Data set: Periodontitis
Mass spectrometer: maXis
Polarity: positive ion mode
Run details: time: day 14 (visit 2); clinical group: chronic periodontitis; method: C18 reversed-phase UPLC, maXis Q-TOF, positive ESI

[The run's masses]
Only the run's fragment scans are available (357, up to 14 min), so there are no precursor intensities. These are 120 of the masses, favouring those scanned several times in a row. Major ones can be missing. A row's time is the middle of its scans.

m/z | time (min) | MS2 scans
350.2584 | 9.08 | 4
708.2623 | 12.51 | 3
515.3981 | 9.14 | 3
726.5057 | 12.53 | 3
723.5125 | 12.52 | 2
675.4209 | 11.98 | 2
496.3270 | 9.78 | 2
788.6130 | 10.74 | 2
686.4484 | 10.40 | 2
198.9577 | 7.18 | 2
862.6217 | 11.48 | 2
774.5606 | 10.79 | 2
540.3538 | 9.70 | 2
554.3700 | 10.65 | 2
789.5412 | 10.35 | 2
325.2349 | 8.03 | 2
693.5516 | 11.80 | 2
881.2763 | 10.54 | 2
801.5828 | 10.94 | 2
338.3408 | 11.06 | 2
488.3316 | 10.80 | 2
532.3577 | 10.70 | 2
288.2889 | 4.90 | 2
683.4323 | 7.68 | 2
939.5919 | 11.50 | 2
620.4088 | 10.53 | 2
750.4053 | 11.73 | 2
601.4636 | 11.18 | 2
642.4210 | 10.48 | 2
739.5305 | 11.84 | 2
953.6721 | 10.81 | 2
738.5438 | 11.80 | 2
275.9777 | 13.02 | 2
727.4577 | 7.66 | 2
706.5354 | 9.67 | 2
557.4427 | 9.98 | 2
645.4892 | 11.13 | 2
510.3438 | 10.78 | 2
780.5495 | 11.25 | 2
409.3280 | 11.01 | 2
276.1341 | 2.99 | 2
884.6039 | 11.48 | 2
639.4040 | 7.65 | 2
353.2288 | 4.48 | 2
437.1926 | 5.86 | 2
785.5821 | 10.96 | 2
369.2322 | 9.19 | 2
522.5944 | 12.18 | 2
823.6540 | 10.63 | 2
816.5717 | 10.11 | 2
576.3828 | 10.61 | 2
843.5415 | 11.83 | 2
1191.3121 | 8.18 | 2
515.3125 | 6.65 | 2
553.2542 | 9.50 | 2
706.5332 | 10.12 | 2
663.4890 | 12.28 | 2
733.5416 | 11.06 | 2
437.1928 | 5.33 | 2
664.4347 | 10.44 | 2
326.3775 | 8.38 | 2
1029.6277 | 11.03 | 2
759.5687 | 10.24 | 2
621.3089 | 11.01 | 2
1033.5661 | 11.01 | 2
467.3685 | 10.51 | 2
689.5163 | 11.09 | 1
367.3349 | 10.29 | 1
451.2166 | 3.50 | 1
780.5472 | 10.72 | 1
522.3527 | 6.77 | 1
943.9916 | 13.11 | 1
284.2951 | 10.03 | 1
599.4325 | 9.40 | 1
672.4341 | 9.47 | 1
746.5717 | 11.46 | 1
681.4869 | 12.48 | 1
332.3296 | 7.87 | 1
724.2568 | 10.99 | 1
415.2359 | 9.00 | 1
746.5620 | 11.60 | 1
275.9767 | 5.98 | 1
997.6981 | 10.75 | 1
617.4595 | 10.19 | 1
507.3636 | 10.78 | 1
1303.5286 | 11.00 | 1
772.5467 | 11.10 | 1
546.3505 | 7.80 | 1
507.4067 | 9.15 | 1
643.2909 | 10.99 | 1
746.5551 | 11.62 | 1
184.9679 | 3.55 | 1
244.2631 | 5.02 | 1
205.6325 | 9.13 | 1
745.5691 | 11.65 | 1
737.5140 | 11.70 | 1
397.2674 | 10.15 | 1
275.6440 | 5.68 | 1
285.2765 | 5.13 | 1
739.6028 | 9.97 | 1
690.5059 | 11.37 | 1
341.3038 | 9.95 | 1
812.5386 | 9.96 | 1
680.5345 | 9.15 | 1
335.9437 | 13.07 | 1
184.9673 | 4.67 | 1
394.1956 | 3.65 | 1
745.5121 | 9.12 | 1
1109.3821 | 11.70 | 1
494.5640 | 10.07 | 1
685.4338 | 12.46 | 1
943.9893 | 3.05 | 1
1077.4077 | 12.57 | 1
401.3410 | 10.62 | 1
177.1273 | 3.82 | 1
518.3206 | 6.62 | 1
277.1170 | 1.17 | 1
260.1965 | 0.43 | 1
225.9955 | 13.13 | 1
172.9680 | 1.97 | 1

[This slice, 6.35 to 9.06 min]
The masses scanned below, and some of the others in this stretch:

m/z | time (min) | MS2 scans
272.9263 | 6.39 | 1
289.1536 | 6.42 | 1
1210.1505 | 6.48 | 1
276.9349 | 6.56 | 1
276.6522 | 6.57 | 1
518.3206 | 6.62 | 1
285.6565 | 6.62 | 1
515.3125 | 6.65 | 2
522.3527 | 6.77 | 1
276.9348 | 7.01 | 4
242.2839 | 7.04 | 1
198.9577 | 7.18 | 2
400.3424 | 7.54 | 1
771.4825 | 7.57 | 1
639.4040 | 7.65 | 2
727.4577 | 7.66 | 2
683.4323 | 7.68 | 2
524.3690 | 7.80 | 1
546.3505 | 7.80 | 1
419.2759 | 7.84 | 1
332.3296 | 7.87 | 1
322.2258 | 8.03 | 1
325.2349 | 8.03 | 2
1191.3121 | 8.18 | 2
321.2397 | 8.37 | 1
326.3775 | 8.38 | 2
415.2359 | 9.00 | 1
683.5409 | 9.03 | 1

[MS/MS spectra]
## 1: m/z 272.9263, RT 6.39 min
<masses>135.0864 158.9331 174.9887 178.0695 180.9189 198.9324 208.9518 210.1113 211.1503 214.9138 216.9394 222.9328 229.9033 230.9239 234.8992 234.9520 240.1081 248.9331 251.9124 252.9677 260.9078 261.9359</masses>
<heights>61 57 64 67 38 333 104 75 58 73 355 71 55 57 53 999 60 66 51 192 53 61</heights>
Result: Reads as inorganic or metal-containing ion.

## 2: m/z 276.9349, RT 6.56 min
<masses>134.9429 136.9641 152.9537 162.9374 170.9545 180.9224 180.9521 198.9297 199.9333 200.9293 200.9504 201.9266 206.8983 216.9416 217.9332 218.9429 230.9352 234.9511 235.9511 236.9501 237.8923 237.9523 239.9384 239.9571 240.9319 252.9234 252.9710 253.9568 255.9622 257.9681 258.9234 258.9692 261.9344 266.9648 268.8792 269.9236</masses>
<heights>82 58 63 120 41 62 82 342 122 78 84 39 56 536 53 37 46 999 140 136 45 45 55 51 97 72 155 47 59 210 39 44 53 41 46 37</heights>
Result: Reads as inorganic or metal-containing ion.

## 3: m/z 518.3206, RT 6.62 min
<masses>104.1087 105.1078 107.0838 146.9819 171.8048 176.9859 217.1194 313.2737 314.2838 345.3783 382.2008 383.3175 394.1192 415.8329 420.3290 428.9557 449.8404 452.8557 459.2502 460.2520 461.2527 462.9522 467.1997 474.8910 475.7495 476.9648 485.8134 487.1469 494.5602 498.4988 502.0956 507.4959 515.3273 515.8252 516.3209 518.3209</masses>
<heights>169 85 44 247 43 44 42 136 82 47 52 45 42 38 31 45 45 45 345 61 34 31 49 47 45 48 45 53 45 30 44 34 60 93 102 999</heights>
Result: A weak lead: LPC 16:0, C24H50NO7P, [M+Na]+.
Peak formulas, by exact mass:
  104.1087 C5H14NO+
  146.9819 C2H5NaO4P+
  313.2737 C19H37O3+
  459.2502 C21H41NaO7P+
  518.3209 precursor

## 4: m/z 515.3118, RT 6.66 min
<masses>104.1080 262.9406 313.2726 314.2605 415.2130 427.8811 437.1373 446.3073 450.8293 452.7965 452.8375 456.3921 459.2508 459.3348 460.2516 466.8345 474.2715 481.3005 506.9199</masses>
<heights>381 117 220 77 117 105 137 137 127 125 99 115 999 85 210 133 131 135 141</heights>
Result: Precursor loses C4H8 to 459.2508.

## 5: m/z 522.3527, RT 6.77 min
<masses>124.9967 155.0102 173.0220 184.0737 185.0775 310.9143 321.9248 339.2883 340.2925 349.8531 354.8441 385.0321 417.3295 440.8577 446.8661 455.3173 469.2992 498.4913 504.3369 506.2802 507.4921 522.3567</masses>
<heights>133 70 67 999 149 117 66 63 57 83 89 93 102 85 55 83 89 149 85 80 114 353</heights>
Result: Ion formula probably C26H53NO7P+. Class: Glycerophospholipids.
Peak formulas, by exact mass:
  155.0102 C3H8O5P+
  184.0737 C5H15NO4P+
  339.2883 C21H39O3+
  522.3567 precursor

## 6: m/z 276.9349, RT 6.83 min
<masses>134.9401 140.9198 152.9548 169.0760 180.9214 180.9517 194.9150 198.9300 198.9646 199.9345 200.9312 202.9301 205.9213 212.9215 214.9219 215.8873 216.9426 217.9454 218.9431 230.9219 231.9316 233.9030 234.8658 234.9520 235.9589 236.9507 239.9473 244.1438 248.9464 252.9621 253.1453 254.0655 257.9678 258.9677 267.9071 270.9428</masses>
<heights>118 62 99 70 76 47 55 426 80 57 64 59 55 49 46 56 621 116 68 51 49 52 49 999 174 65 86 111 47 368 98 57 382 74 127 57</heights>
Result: Reads as inorganic or metal-containing ion.

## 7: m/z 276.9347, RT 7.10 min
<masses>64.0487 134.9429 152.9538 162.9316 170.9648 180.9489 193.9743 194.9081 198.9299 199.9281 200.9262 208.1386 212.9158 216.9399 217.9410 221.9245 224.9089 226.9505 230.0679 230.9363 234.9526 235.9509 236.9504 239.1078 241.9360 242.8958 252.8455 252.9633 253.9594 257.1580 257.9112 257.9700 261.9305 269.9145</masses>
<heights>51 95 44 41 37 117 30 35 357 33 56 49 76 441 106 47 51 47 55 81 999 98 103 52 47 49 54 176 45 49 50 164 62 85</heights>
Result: Reads as inorganic or metal-containing ion.

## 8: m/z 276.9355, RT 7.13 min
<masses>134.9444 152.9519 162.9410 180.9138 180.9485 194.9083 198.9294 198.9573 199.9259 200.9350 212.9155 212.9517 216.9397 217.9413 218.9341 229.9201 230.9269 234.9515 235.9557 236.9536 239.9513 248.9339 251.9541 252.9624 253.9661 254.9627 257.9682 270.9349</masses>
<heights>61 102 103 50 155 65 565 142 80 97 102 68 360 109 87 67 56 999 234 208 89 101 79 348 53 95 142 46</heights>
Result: Reads as inorganic or metal-containing ion.

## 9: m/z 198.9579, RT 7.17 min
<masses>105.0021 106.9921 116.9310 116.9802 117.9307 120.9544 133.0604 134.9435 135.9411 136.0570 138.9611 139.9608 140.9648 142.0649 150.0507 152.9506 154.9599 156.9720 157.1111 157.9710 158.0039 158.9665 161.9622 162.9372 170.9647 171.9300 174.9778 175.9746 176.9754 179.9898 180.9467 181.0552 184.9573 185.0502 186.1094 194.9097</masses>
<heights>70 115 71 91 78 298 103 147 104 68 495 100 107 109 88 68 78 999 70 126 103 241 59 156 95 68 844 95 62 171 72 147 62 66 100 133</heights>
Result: Reads as inorganic or metal-containing ion.

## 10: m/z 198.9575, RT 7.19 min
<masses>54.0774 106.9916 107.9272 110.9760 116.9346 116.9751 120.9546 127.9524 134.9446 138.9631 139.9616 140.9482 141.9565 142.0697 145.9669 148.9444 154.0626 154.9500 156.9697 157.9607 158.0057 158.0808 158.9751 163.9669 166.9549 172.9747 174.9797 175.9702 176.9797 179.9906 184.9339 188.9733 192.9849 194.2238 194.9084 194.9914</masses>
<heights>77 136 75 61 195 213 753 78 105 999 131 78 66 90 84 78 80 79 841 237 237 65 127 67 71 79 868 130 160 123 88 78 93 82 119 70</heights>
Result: Reads as inorganic or metal-containing ion.

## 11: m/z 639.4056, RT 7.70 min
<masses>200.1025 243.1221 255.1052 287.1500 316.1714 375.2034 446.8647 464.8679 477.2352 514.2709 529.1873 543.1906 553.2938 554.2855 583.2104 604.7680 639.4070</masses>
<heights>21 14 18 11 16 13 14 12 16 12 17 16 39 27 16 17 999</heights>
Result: Tentatively Nonoxynol-9, CCCCCCCCCc1ccc(OCCOCCOCCOCCOCCOCCOCCOCCOCCO)cc1 or a related isomer (C33H60O10, [M+Na]+).

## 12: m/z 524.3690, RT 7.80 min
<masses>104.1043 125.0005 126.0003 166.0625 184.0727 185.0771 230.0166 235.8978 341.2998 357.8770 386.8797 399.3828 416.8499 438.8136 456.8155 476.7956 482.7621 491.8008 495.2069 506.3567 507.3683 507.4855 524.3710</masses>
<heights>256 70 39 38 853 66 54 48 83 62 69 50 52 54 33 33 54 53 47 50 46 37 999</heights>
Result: Composition C26H55NO7P+; not identified further. A better scan would help confirm this.
Peak formulas, by exact mass:
  125.0005 C2H6O4P+
  166.0625 C5H13NO3P+
  184.0727 C5H15NO4P+
  399.3828 C25H51O3+
  506.3567 C26H53NO6P+
  524.3710 precursor

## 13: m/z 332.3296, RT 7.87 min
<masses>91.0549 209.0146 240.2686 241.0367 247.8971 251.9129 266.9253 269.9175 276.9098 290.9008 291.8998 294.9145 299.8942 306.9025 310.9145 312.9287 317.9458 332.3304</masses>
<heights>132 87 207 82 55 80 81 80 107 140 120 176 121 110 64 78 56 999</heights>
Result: [M]+ of C23H42N; probably Benzyl-dimethyl-tetradecylammonium, CCCCCCCCCCCCCC[N+](C)(C)Cc1ccccc1 or a near isomer.

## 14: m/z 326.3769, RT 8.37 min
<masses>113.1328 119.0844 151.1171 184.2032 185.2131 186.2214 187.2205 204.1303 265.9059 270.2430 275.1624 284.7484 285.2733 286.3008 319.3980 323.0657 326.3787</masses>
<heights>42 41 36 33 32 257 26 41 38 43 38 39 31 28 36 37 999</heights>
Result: Tentatively Didecyl-dimethylammonium, CCCCCCCCCC[N+](C)(C)CCCCCCCCCC or a related isomer (C22H48N, [M]+).

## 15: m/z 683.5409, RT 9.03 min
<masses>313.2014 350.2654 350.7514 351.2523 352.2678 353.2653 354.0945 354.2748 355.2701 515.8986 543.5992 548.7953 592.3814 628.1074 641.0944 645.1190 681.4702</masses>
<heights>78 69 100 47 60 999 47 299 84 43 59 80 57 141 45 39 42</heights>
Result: Composition C38H76NaO8+; not identified further. A better scan would help confirm this.

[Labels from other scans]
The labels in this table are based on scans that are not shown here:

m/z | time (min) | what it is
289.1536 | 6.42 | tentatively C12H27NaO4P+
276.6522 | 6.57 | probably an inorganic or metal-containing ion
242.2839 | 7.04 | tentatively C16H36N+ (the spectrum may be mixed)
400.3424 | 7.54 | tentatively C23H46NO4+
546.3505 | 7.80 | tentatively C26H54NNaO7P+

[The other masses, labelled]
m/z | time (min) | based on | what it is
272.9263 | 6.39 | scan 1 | probably an inorganic or metal-containing ion
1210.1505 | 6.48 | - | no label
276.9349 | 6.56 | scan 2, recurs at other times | probably an inorganic or metal-containing ion (perhaps background, or a peak's tail)
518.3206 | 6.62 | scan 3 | tentatively LPC 16:0, C24H50NO7P [M+Na]+
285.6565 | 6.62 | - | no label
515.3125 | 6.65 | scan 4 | no label
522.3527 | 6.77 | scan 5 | tentatively C26H53NO7P+
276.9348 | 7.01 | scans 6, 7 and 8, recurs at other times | probably an inorganic or metal-containing ion (perhaps background, or a peak's tail)
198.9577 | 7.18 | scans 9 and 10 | probably an inorganic or metal-containing ion
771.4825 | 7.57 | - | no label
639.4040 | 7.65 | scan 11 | tentatively Nonoxynol-9 or an isomer, C33H60O10 [M+Na]+, usually a lab contaminant
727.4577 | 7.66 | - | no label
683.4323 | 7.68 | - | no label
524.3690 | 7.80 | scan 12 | probably C26H55NO7P+
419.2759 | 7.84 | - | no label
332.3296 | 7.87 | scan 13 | likely Benzyl-dimethyl-tetradecylammonium or an isomer, C23H42N [M]+, usually a lab contaminant
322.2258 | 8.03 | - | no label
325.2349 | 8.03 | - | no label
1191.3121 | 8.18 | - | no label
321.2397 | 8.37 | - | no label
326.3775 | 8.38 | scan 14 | tentatively Didecyl-dimethylammonium or an isomer, C22H48N [M]+, usually a lab contaminant
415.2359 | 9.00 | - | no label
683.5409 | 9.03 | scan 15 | probably C38H76NaO8+